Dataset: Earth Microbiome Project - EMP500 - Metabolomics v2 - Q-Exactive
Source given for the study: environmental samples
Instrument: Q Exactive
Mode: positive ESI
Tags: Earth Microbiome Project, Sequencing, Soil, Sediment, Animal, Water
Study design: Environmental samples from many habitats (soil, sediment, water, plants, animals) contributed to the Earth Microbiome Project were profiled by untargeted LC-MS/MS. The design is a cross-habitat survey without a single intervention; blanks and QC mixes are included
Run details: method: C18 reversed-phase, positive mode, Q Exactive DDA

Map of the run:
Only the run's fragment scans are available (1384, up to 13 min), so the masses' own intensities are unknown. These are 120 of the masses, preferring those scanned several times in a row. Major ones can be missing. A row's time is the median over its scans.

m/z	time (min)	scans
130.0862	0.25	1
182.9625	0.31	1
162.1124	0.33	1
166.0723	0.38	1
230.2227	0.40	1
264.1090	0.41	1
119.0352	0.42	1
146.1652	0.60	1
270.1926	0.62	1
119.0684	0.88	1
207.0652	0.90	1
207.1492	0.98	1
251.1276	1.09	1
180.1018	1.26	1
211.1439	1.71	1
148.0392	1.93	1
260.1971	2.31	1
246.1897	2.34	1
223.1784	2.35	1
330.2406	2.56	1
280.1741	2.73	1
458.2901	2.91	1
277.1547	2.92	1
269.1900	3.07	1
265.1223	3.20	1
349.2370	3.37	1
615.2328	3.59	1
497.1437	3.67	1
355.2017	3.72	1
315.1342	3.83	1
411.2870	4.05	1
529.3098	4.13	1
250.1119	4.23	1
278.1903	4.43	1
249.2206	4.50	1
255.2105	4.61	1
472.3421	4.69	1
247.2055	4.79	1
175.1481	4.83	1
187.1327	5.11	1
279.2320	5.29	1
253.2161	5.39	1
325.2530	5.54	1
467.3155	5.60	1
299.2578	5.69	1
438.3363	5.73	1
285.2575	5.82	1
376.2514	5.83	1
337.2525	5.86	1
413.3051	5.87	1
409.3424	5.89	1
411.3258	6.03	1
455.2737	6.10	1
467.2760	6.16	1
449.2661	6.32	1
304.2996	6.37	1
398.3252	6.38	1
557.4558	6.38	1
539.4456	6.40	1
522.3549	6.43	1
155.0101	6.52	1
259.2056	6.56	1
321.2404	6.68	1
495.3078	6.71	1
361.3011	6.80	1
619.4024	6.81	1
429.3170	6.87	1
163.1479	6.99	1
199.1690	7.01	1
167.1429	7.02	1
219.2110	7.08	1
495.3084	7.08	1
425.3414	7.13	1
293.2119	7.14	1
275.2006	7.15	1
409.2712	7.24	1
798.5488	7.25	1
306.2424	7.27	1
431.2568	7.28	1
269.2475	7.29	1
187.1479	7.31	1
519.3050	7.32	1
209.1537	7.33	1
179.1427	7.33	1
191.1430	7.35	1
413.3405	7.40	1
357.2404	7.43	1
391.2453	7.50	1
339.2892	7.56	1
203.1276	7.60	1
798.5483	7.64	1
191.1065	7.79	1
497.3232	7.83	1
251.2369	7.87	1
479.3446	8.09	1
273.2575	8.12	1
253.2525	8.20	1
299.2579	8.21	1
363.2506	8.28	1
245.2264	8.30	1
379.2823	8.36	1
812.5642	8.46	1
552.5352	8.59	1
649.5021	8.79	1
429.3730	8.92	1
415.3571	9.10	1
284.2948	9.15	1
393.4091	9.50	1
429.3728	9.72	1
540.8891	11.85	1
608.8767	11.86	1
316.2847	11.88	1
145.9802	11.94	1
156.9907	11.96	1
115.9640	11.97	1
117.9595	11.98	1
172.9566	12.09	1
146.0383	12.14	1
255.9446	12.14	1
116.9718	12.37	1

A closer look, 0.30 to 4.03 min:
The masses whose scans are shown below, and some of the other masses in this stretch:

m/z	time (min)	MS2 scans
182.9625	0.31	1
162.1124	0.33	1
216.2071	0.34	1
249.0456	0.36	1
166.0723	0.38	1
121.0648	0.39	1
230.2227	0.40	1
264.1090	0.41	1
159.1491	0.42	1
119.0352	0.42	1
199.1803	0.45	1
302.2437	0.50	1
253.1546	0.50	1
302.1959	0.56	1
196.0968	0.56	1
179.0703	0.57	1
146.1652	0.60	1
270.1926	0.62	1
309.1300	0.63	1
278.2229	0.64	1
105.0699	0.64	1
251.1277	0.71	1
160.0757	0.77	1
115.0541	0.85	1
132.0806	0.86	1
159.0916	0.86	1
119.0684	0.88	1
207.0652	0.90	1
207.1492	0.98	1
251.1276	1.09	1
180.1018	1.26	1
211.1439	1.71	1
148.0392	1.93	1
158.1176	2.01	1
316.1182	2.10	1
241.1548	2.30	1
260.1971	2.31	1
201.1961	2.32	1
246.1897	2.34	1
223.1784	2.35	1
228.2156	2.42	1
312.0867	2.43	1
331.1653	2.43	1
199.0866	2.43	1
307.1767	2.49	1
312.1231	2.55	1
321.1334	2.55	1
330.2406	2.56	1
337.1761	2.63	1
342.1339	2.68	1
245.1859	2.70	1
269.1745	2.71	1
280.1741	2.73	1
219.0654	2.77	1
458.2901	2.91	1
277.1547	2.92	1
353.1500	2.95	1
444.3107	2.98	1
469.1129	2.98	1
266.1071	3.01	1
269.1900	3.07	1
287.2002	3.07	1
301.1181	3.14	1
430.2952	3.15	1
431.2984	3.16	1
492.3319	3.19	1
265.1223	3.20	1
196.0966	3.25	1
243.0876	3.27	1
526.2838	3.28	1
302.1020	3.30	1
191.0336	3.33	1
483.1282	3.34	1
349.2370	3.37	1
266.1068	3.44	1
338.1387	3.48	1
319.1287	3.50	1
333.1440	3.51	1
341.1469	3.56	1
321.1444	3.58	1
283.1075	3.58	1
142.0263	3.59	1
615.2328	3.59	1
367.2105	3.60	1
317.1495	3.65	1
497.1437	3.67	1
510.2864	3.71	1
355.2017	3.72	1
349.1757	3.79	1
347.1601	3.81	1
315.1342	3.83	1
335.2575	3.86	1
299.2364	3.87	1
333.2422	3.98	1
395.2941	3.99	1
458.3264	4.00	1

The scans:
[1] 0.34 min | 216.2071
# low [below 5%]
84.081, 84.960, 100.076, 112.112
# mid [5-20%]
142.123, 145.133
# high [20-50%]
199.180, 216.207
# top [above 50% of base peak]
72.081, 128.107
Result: C11H26N3O+; most likely C11H25N3O as [M+H]+. No structure assigned. Estimated probability 1.00. Likely class: Carboximidic acids and derivatives.
Possible structures for C11H25N3O [M+H]+ (probability):
  CCCC(=O)NCCCNCCCCN (in silico), p=11%
  N-[3-(4-aminobutylamino)propyl]-2-methylpropanamide, CC(C)C(=O)NCCCNCCCCN (in silico), p=4%
  other, p=85%
Assigned peaks:
  m/z 72.081 C4H10N+
  m/z 128.107 C7H14NO+ (C4H12N2 lost)
  m/z 142.123 C8H16NO+ (C3H10N2 lost)
  m/z 145.133 C7H17N2O+ (C4H9N lost)
  m/z 199.180 C11H23N2O+ (NH3 lost)
  m/z 216.207 C11H26N3O+ (precursor)

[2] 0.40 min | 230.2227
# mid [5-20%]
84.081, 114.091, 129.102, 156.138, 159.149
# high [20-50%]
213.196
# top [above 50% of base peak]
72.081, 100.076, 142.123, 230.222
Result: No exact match. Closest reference: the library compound, CCCC(=O)NCCCCNCCCN ([M+H]+ 216.2070), shifted by +14.0157 (+CH2). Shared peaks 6, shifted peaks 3. Ion C12H28N3O+, neutral C12H27N3O. Suggests one more CH2 (methylated form or homolog). The link is tentative.
Assigned peaks:
  m/z 72.081 C4H10N+
  m/z 84.081 C5H10N+
  m/z 100.076 C5H10NO+
  m/z 114.091 C6H12NO+
  m/z 142.123 C8H16NO+ (C4H12N2 lost)
  m/z 156.138 C9H18NO+ (C3H10N2 lost)
  m/z 159.149 C8H19N2O+ (C4H9N lost)
  m/z 213.196 C12H25N2O+ (NH3 lost)
  m/z 230.222 C12H28N3O+ (precursor)

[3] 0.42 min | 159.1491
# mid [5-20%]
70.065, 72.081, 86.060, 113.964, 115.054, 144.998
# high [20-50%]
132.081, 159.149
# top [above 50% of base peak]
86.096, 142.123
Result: Composition C8H19N2O+; not identified further. May be an in-source fragment. Estimated probability 1.00.
Assigned peaks:
  m/z 70.065 C4H8N+ (C4H11NO lost)
  m/z 72.081 C4H10N+ (C4H9NO lost)
  m/z 86.060 C4H8NO+ (C4H11N lost)
  m/z 86.096 C5H12N+ (C3H7NO lost)
  m/z 142.123 C8H16NO+ (NH3 lost)
  m/z 159.149 C8H19N2O+ (precursor)

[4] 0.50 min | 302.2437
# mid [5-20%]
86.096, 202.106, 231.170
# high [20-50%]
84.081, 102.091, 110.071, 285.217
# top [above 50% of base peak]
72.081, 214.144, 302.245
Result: C15H32N3O3+; most likely C15H31N3O3 as [M+H]+. No structure assigned. Estimated probability 0.94.
Possible structures for C15H31N3O3 [M+H]+ (probability):
  NCCCCNCCCNC(=O)CCCCCCC(=O)O (in silico), p=17%
  NCCCNCCCCNC(=O)CCCCCCC(=O)O (in silico), p=3%
  other, p=80%
Assigned peaks:
  m/z 72.081 C4H10N+
  m/z 84.081 C5H10N+
  m/z 86.096 C5H12N+
  m/z 102.091 C5H12NO+
  m/z 110.071 C5H8N3+
  m/z 214.144 C11H20NO3+ (C4H12N2 lost)
  m/z 231.170 C11H23N2O3+ (C4H9N lost)
  m/z 285.217 C15H29N2O3+ (NH3 lost)
  m/z 302.245 C15H32N3O3+ (precursor)

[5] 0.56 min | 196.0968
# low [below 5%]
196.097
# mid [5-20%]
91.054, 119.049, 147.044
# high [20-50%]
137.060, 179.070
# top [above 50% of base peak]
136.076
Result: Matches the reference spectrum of Tyrosine methyl ester. Formula C10H13NO3, ion [M+H]+, structure COC(=O)C(N)Cc1ccc(O)cc1. (Organic acids and derivatives > Carboxylic acids and derivatives).
Assigned peaks:
  m/z 91.054 C7H7+ benzyl/tropylium
  m/z 119.049 C8H7O+ (C2H7NO2 lost)
  m/z 136.076 C8H10NO+ tyrosine immonium
  m/z 137.060 C8H9O2+ (C2H5NO lost)
  m/z 147.044 C9H7O2+
  m/z 179.070 C10H11O3+ (NH3 lost)
  m/z 196.097 C10H14NO3+ (precursor)

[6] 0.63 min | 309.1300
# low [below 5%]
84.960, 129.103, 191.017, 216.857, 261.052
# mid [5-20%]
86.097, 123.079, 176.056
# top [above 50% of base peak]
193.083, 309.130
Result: Small ions: 86.097 C5H12N+. Formula candidates: C12H25N2O3S2+ 0.13. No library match.

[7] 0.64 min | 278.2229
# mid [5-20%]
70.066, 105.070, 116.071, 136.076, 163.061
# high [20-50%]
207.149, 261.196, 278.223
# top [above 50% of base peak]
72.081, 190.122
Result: C16H28N3O+; most likely C16H27N3O as [M+H]+. No structure assigned. Estimated probability 0.94.
Possible structures for C16H27N3O [M+H]+ (probability):
  NCCCCNCCCNC(=O)CCc1ccccc1 (in silico), p=14%
  CCc1ccc(C(=O)NCCCNCCCCN)cc1 (in silico), p=5%
  NCCCNCCCCNC(=O)CCc1ccccc1 (in silico), p=3%
  other, p=78%
Assigned peaks:
  m/z 70.066 C4H8N+
  m/z 72.081 C4H10N+
  m/z 105.070 C8H9+
  m/z 136.076 C8H10NO+
  m/z 190.122 C12H16NO+ (C4H12N2 lost)
  m/z 207.149 C12H19N2O+ (C4H9N lost)
  m/z 261.196 C16H25N2O+ (NH3 lost)
  m/z 278.223 C16H28N3O+ (precursor)

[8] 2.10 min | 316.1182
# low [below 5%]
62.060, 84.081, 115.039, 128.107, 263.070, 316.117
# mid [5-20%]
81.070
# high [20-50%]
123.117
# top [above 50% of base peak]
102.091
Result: Best ion formula, uncertain: C17H18NO5+. Another ion of the same compound would help confirm this. Estimated probability 0.72.
Assigned peaks:
  m/z 62.060 C2H8NO+
  m/z 81.070 C6H9+
  m/z 102.091 C5H12NO+
  m/z 316.117 C17H18NO5+ (precursor)

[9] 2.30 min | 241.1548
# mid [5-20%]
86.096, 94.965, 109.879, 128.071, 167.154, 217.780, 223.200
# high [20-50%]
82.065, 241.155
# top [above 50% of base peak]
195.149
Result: C12H21N2O3+; most likely C12H20N2O3 as [M+H]+. No structure assigned. Estimated probability 0.93. Likely class: Carboxylic acids and derivatives.
Possible structures for C12H20N2O3 [M+H]+ (probability):
  CCC(C)C(NC(=O)C1=NCCCC1)C(=O)O (in silico), p=13%
  CC(C)CC(NC(=O)C1=NCCCC1)C(=O)O (in silico), p=5%
  CCC(C)C(NC(=O)C(C)=C1CNC1)C(=O)O, p=3%
  other, p=79%
Assigned peaks:
  m/z 82.065 C5H8N+
  m/z 86.096 C5H12N+
  m/z 128.071 C6H10NO2+
  m/z 167.154 C10H19N2+ (C2H2O3 lost)
  m/z 195.149 C11H19N2O+ (CH2O2 lost)
  m/z 241.155 C12H21N2O3+ (precursor)

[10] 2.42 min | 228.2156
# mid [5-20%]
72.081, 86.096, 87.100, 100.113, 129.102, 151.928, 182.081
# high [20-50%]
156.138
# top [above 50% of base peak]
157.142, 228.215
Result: Composition C13H27N2O+; not identified further. What was isolated is the M+1 isotope of that ion.

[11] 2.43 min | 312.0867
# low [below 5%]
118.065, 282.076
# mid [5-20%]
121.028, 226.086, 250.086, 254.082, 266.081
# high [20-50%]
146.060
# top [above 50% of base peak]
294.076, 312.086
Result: Composition C17H14NO5+; not identified further. Estimated probability 0.99.
Assigned peaks:
  m/z 121.028 C7H5O2+
  m/z 146.060 C9H8NO+
  m/z 226.086 C14H12NO2+ (C3H2O3 lost)
  m/z 250.086 C16H12NO2+ (CH2O3 lost)
  m/z 254.082 C15H12NO3+ (C2H2O2 lost)
  m/z 266.081 C16H12NO3+ (CH2O2 lost)
  m/z 294.076 C17H12NO4+ (H2O lost)
  m/z 312.086 C17H14NO5+ (precursor)

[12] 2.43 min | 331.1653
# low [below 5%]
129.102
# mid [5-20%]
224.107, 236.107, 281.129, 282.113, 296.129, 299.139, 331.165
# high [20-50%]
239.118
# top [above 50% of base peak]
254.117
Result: C18H23N2O4+; most likely C18H22N2O4 as [M+H]+. No structure assigned. Estimated probability 0.80.
Assigned peaks:
  m/z 129.102 C6H13N2O+
  m/z 224.107 C15H14NO+
  m/z 236.107 C16H14NO+
  m/z 239.118 C15H15N2O+ (C3H8O3 lost)
  m/z 254.117 C16H16NO2+ (C2H7NO2 lost)
  m/z 281.129 C17H17N2O2+
  m/z 282.113 C17H16NO3+
  m/z 296.129 C18H18NO3+ (H2O + NH3 lost)
  m/z 299.139 C17H19N2O3+ (CH4O lost)
  m/z 331.165 C18H23N2O4+ (precursor)

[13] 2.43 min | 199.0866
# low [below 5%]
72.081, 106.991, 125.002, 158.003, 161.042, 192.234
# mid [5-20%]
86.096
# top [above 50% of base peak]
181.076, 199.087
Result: C12H11N2O+; most likely C12H10N2O as [M+H]+. No structure assigned. Estimated probability 0.97.
Possible structures for C12H10N2O [M+H]+ (probability):
  OCc1nccc2c1[nH]c1ccccc12, p=7%
  9H-pyrido[3,4-b]indol-3-ylmethanol, OCc1cc2c(cn1)[nH]c1ccccc12, p=5%
  4-Nitrosodiphenylamine, O=Nc1ccc(Nc2ccccc2)cc1, p=3%
  other, p=85%
Assigned peaks:
  m/z 181.076 C12H9N2+ (H2O lost)
  m/z 199.087 C12H11N2O+ (precursor)

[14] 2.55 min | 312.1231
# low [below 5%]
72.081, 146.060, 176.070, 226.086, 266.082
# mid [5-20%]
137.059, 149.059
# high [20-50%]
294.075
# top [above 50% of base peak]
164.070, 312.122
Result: C18H18NO4+; most likely C18H17NO4 as [M+H]+. No structure assigned. Estimated probability 0.93. Likely class: Protoberberine alkaloids and derivatives.
Possible structures for C18H17NO4 [M+H]+ (probability):
  Oc1cc2c(cc1O)C1Cc3ccc4c(c3CN1CC2)OCO4 (in silico), p=13%
  Oc1cc2c(cc1O)C1Cc3cc4c(cc3CN1CC2)OCO4 (in silico), p=6%
  other, p=81%
Assigned peaks:
  m/z 72.081 C4H10N+
  m/z 137.059 C8H9O2+
  m/z 146.060 C9H8NO+
  m/z 149.059 C9H9O2+
  m/z 164.070 C9H10NO2+
  m/z 176.070 C10H10NO2+
  m/z 226.086 C14H12NO2+ (C4H6O2 lost)
  m/z 266.082 C16H12NO3+ (C2H6O lost)
  m/z 312.122 C18H18NO4+ (precursor)

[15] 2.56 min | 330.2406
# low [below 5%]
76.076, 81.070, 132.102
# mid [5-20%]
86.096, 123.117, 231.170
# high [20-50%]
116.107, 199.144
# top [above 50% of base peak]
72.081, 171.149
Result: Composition C19H33NNaO2+; not identified further. Another ion of the same compound would help confirm this. Estimated probability 0.96.
Assigned peaks:
  m/z 72.081 C4H10N+
  m/z 86.096 C5H12N+
  m/z 116.107 C6H14NO+
  m/z 123.117 C9H15+

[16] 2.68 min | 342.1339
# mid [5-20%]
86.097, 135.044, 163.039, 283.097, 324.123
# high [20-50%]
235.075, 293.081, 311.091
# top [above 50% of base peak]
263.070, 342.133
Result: C19H20NO5+; most likely C19H19NO5 as [M+H]+. No structure assigned. Estimated probability 0.91.
Assigned peaks:
  m/z 86.097 C5H12N+
  m/z 135.044 C8H7O2+
  m/z 163.039 C9H7O3+
  m/z 235.075 C16H11O2+
  m/z 263.070 C17H11O3+
  m/z 283.097 C17H15O4+ (C2H5NO lost)
  m/z 293.081 C18H13O4+
  m/z 311.091 C18H15O5+ (CH5N lost)
  m/z 324.123 C19H18NO4+ (H2O lost)
  m/z 342.133 C19H20NO5+ (precursor)

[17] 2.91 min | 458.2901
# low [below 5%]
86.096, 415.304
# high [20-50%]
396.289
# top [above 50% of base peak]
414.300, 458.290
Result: Best ion formula, uncertain: C27H40NO5+. Estimated probability 0.53.
Assigned peaks:
  m/z 396.289 C26H38NO2+ (CH2O3 lost)
  m/z 414.300 C26H40NO3+ (CO2 lost)
  m/z 458.290 C27H40NO5+ (precursor)

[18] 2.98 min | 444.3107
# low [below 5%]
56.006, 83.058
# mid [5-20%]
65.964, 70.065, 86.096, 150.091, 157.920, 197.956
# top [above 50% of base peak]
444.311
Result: Best ion formula, uncertain: C27H42NO4+. Estimated probability 0.73.
Assigned peaks:
  m/z 70.065 C4H8N+
  m/z 86.096 C5H12N+
  m/z 150.091 C9H12NO+
  m/z 444.311 C27H42NO4+ (precursor)

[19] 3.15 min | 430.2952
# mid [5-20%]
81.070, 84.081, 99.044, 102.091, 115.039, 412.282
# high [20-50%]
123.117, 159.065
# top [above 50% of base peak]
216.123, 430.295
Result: Best ion formula, uncertain: C26H40NO4+. Estimated probability 0.67.
Assigned peaks:
  m/z 81.070 C6H9+
  m/z 84.081 C5H10N+
  m/z 99.044 C5H7O2+
  m/z 102.091 C5H12NO+
  m/z 115.039 C5H7O3+
  m/z 123.117 C9H15+
  m/z 159.065 C7H11O4+
  m/z 216.123 C10H18NO4+
  m/z 430.295 C26H40NO4+ (precursor)

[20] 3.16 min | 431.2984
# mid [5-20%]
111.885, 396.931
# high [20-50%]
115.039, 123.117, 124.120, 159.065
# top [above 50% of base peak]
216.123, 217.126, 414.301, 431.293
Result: Small ions: 123.117 C9H15+, 115.039 C5H7O3+. No confident formula. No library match.

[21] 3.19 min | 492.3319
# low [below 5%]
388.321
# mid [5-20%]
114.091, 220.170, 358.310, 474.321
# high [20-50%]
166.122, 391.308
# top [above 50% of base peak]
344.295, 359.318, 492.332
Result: Best ion formula, uncertain: C28H46NO6+. Estimated probability 0.76.
Assigned peaks:
  m/z 114.091 C6H12NO+
  m/z 166.122 C10H16NO+
  m/z 220.170 C14H22NO+
  m/z 344.295 C23H38NO+
  m/z 358.310 C24H40NO+
  m/z 359.318 C24H41NO+•
  m/z 388.321 C25H42NO2+
  m/z 391.308 C24H41NO3+•
  m/z 474.321 C28H44NO5+ (H2O lost)
  m/z 492.332 C28H46NO6+ (precursor)

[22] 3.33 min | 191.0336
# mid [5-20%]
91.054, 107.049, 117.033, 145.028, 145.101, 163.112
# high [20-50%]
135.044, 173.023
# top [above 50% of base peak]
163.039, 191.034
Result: Composition C10H7O4+; not identified further. Estimated probability 1.00.
Assigned peaks:
  m/z 91.054 C7H7+ (C3O4 lost)
  m/z 107.049 C7H7O+ (C3O3 lost)
  m/z 117.033 C8H5O+ (C2H2O3 lost)
  m/z 135.044 C8H7O2+ (C2O2 lost)
  m/z 145.028 C9H5O2+ (CH2O2 lost)
  m/z 163.039 C9H7O3+ (CO lost)
  m/z 191.034 C10H7O4+ (precursor)

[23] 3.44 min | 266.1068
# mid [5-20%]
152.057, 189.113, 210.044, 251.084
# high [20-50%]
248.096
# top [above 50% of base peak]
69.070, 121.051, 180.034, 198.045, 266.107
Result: C11H16N5OS+; most likely C11H15N5OS as [M+H]+. No structure assigned. Estimated probability 0.94. Likely class: Imidazopyrimidines.
Possible structures for C11H15N5OS [M+H]+ (probability):
  CC(C)=CCNc1nc(S(C)=O)nc2nc[nH]c12 (in silico), p=21%
  other, p=79%
Assigned peaks:
  m/z 69.070 C5H9+
  m/z 121.051 C5H5N4+
  m/z 152.057 C5H6N5O+
  m/z 180.034 C6H6N5S+ (C5H10O lost)
  m/z 189.113 C10H13N4+ (CH3NOS lost)
  m/z 198.045 C6H8N5OS+ (C5H8 lost)
  m/z 210.044 C7H8N5OS+ (C4H8 lost)
  m/z 248.096 C11H14N5S+ (H2O lost)
  m/z 251.084 C10H13N5OS+•
  m/z 266.107 C11H16N5OS+ (precursor)

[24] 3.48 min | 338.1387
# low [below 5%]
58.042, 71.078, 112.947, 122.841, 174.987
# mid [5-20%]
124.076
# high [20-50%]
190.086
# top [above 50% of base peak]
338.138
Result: Best ion formula, uncertain: C20H20NO4+. Estimated probability 0.89.
Assigned peaks:
  m/z 124.076 C7H10NO+
  m/z 190.086 C11H12NO2+
  m/z 338.138 C20H20NO4+ (precursor)

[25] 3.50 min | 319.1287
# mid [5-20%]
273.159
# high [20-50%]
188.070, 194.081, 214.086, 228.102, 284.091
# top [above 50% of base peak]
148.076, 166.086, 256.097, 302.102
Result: Best ion formula, uncertain: C16H19N2O5+. Estimated probability 0.59.
Assigned peaks:
  m/z 148.076 C9H10NO+
  m/z 166.086 C9H12NO2+
  m/z 188.070 C11H10NO2+
  m/z 194.081 C10H12NO3+
  m/z 214.086 C13H12NO2+
  m/z 228.102 C14H14NO2+ (C2H5NO3 lost)
  m/z 256.097 C15H14NO3+ (CH5NO2 lost)
  m/z 284.091 C16H14NO4+ (H2O + NH3 lost)
  m/z 302.102 C16H16NO5+ (NH3 lost)

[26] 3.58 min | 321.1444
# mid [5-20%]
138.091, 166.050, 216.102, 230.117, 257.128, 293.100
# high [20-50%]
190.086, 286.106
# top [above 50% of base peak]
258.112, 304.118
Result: Composition C16H21N2O5+; not identified further. Estimated probability 1.00.
Assigned peaks:
  m/z 138.091 C8H12NO+
  m/z 166.050 C8H8NO3+
  m/z 190.086 C11H12NO2+
  m/z 216.102 C13H14NO2+
  m/z 230.117 C14H16NO2+ (C2H5NO3 lost)
  m/z 257.128 C15H17N2O2+ (CH2O2 + H2O lost)
  m/z 258.112 C15H16NO3+ (CH5NO2 lost)
  m/z 286.106 C16H16NO4+ (H2O + NH3 lost)
  m/z 304.118 C16H18NO5+ (NH3 lost)

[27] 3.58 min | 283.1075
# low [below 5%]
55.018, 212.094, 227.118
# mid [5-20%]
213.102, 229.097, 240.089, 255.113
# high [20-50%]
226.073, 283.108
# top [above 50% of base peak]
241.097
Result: Best ion formula, uncertain: C16H15N2O3+. Another ion of the same compound would help confirm this. Estimated probability 0.66.
Assigned peaks:
  m/z 55.018 C3H3O+
  m/z 213.102 C13H13N2O+ (C3H2O2 lost)
  m/z 226.073 C13H10N2O2+•
  m/z 227.118 C14H15N2O+ (C2O2 lost)
  m/z 229.097 C13H13N2O2+ (C3H2O lost)
  m/z 240.089 C14H12N2O2+•
  m/z 241.097 C14H13N2O2+ (C2H2O lost)
  m/z 255.113 C15H15N2O2+ (CO lost)
  m/z 283.108 C16H15N2O3+ (precursor)

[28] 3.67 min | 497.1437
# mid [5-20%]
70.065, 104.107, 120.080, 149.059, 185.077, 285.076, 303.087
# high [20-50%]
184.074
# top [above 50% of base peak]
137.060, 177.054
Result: Small ions: 120.080 C8H10N+, 104.107 C5H14NO+, 70.065 C4H8N+. No confident formula. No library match.

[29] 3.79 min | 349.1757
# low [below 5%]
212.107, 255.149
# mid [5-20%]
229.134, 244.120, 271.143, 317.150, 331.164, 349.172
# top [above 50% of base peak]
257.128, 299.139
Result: C18H25N2O5+; most likely C18H24N2O5 as [M+H]+. No structure assigned. Estimated probability 0.85.
Assigned peaks:
  m/z 229.134 C14H17N2O+
  m/z 257.128 C15H17N2O2+ (C3H8O3 lost)
  m/z 271.143 C16H19N2O2+ (C2H6O3 lost)
  m/z 299.139 C17H19N2O3+
  m/z 317.150 C17H21N2O4+ (CH4O lost)
  m/z 349.172 C18H25N2O5+ (precursor)

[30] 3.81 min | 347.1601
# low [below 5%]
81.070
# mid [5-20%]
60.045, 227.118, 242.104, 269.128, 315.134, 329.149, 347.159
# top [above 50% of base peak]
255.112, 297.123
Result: C18H23N2O5+; most likely C18H22N2O5 as [M+H]+. No structure assigned. Estimated probability 0.81.
Assigned peaks:
  m/z 60.045 C2H6NO+
  m/z 227.118 C14H15N2O+
  m/z 255.112 C15H15N2O2+ (C3H8O3 lost)
  m/z 269.128 C16H17N2O2+ (C2H6O3 lost)
  m/z 297.123 C17H17N2O3+
  m/z 315.134 C17H19N2O4+ (CH4O lost)
  m/z 329.149 C18H21N2O4+ (H2O lost)
  m/z 347.159 C18H23N2O5+ (precursor)

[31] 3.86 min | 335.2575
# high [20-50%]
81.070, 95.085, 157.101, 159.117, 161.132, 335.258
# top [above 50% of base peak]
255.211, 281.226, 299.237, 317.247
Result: Tentatively 11-Keto-pregnanediol, CC(O)C1CCC2C3CCC4CC(O)CCC4(C)C3C(=O)CC12C or a related isomer (C21H34O3, [M+H]+). Estimated probability 0.63. Likely class: Steroids and steroid derivatives.
Assigned peaks:
  m/z 81.070 C6H9+
  m/z 95.085 C7H11+
  m/z 157.101 C12H13+
  m/z 159.117 C12H15+
  m/z 161.132 C12H17+
  m/z 255.211 C19H27+
  m/z 281.226 C21H29+ (3 H2O lost)
  m/z 299.237 C21H31O+ (2 H2O lost)
  m/z 317.247 C21H33O2+ (H2O lost)
  m/z 335.258 C21H35O3+ (precursor)

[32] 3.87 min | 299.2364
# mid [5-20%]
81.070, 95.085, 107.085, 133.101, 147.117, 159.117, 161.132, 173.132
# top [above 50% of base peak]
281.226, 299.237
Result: Appears at about the same time as scan 31, and together they fit one molecule, C21H34O3, as [M+H]+ there and [M+H-2H2O]+ here. So this ion is probably C21H31O+.
Assigned peaks:
  m/z 81.070 C6H9+
  m/z 95.085 C7H11+
  m/z 107.085 C8H11+
  m/z 133.101 C10H13+
  m/z 147.117 C11H15+
  m/z 159.117 C12H15+
  m/z 161.132 C12H17+
  m/z 173.132 C13H17+
  m/z 281.226 C21H29+ (H2O lost)
  m/z 299.237 C21H31O+ (precursor)

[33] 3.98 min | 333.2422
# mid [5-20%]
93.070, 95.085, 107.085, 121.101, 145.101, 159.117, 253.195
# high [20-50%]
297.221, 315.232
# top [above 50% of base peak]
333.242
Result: Composition C21H33O3+; not identified further. Estimated probability 1.00. Likely class: Steroids and steroid derivatives.
Possible structures for C21H32O3 [M+H]+ (probability):
  Alfaxalone, CC(=O)C1CCC2C3CCC4CC(O)CCC4(C)C3C(=O)CC12C, p=30%
  CC(=O)C1=CCC2C3CCC4CC(O)C(O)CC4(C)C3CCC12C, p=13%
  CC(O)C1CCC2C3C(=O)C=C4CC(O)CCC4(C)C3CCC12C, p=9%
  CC(=O)C12OC1CC1C3CCC4CC(O)CCC4(C)C3CCC12C, p=8%
  CC1OC2OC3CC24C1CCC4C1CCC2CC(O)CCC2(C)C31, p=7%
  other, p=33%
Assigned peaks:
  m/z 93.070 C7H9+
  m/z 95.085 C7H11+
  m/z 107.085 C8H11+
  m/z 145.101 C11H13+
  m/z 159.117 C12H15+
  m/z 253.195 C19H25+
  m/z 297.221 C21H29O+ (2 H2O lost)
  m/z 315.232 C21H31O2+ (H2O lost)
  m/z 333.242 C21H33O3+ (precursor)

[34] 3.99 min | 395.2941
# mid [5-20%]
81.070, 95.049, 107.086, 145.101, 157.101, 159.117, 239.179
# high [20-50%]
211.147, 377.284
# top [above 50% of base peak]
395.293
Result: Composition C27H39O2+; not identified further. Estimated probability 1.00. Likely class: Steroids and steroid derivatives.
Possible structures for C27H40O3 [M+H-H2O]+ (probability):
  Calcipotriol, C=C1C(=CC=C2CCCC3(C)C2CCC3C(C)C=CC(O)C2CC2)CC(O)CC1O, p=12%
  other, p=88%
Assigned peaks:
  m/z 81.070 C6H9+
  m/z 95.049 C6H7O+
  m/z 107.086 C8H11+
  m/z 145.101 C11H13+
  m/z 157.101 C12H13+
  m/z 159.117 C12H15+
  m/z 211.147 C16H19+
  m/z 239.179 C18H23+
  m/z 377.284 C27H37O+ (H2O lost)
  m/z 395.293 C27H39O2+ (precursor)

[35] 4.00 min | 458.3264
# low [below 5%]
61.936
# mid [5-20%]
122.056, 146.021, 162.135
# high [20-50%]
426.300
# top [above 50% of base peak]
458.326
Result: Best ion formula, uncertain: C28H44NO4+.

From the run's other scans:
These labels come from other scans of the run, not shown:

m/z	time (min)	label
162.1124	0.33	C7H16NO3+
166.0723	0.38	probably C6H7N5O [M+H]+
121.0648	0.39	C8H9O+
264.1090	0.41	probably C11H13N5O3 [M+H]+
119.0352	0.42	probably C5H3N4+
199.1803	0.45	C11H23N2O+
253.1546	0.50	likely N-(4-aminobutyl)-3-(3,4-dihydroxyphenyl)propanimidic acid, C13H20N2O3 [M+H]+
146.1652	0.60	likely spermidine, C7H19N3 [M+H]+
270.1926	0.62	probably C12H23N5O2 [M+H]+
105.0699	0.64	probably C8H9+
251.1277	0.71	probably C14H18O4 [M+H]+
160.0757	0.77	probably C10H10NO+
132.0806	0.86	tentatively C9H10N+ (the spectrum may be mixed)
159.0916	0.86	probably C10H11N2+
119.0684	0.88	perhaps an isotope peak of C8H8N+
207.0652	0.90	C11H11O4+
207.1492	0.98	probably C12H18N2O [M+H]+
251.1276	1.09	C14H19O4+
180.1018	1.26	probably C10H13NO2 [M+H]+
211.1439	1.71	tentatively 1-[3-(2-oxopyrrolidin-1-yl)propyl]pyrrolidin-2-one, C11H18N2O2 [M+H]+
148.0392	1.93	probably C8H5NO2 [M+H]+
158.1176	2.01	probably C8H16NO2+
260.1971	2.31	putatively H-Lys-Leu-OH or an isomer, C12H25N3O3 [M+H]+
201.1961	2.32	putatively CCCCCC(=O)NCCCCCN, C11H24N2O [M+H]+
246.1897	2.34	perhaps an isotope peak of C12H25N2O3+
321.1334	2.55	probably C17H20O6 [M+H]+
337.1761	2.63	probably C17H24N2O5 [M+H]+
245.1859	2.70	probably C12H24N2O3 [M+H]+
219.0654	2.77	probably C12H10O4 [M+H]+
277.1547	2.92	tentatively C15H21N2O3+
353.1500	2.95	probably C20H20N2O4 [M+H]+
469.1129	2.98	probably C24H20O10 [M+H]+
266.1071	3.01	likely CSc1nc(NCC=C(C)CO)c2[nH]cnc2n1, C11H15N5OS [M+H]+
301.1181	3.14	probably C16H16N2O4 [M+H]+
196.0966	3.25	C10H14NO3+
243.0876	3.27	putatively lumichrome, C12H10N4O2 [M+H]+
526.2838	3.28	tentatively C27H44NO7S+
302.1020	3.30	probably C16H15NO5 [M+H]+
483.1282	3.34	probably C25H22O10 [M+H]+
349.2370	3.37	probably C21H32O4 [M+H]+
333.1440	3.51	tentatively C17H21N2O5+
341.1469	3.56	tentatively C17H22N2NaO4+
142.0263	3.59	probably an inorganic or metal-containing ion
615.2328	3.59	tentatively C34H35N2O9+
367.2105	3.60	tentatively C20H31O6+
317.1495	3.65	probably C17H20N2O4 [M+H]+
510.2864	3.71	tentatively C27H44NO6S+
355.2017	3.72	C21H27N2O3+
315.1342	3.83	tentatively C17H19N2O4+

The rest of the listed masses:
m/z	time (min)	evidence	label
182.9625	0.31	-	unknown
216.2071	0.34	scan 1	probably C11H25N3O [M+H]+
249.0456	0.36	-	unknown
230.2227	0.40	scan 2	probably C12H27N3O [M+H]+
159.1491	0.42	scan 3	C8H19N2O+
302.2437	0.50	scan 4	probably C15H31N3O3 [M+H]+
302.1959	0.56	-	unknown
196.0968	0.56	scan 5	putatively Tyrosine methyl ester, C10H13NO3 [M+H]+
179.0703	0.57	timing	probably [M+H-NH3]+ of the molecule that gives 196.0968 (putatively Tyrosine methyl ester)
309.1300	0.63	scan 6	unknown
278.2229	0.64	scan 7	probably C16H27N3O [M+H]+
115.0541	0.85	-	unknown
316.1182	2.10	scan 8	tentatively C17H18NO5+
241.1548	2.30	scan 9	probably C12H20N2O3 [M+H]+
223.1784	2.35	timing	probably [M+Na]+ of the molecule that gives 201.1961 (putatively CCCCCC(=O)NCCCCCN)
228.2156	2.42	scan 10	perhaps an isotope peak of C13H27N2O+
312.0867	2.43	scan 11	C17H14NO5+
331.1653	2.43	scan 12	probably C18H22N2O4 [M+H]+
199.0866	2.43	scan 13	probably C12H10N2O [M+H]+
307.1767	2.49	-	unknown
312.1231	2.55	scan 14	probably C18H17NO4 [M+H]+
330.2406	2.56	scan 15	probably C19H33NNaO2+
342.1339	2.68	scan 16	probably C19H19NO5 [M+H]+
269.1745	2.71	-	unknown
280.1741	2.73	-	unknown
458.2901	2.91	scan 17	tentatively C27H40NO5+
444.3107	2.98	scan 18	tentatively C27H42NO4+
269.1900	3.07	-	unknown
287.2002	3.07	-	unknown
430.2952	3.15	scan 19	tentatively C26H40NO4+
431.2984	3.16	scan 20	unknown
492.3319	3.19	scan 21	tentatively C28H46NO6+
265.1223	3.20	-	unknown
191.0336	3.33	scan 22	C10H7O4+
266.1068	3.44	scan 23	probably C11H15N5OS [M+H]+
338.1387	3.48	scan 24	tentatively C20H20NO4+
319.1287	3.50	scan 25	tentatively C16H19N2O5+
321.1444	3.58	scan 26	C16H21N2O5+
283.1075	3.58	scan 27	tentatively C16H15N2O3+
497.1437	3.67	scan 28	unknown
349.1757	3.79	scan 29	probably C18H24N2O5 [M+H]+
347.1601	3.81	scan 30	probably C18H22N2O5 [M+H]+
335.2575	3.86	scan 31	tentatively 11-Keto-pregnanediol or an isomer, C21H34O3 [M+H]+
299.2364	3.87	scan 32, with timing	probably [M+H-2H2O]+ of the molecule that gives 335.2575 (tentatively 11-Keto-pregnanediol or an isomer)
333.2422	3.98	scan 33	C21H33O3+
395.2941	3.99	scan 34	C27H39O2+
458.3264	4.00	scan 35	tentatively C28H44NO4+

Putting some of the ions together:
- At 0.56 min, 2 masses probably come from one molecule, putatively Tyrosine methyl ester (C10H13NO3): 196.0968 [M+H]+ and 179.0703 [M+H-NH3]+.
- At 2.32 min, 2 masses probably come from one molecule, putatively CCCCCC(=O)NCCCCCN (C11H24N2O): 201.1961 [M+H]+ and 223.1784 [M+Na]+.
- At 3.86 min, 2 masses probably come from one molecule, tentatively 11-Keto-pregnanediol or an isomer (C21H34O3): 335.2575 [M+H]+ and 299.2364 [M+H-2H2O]+.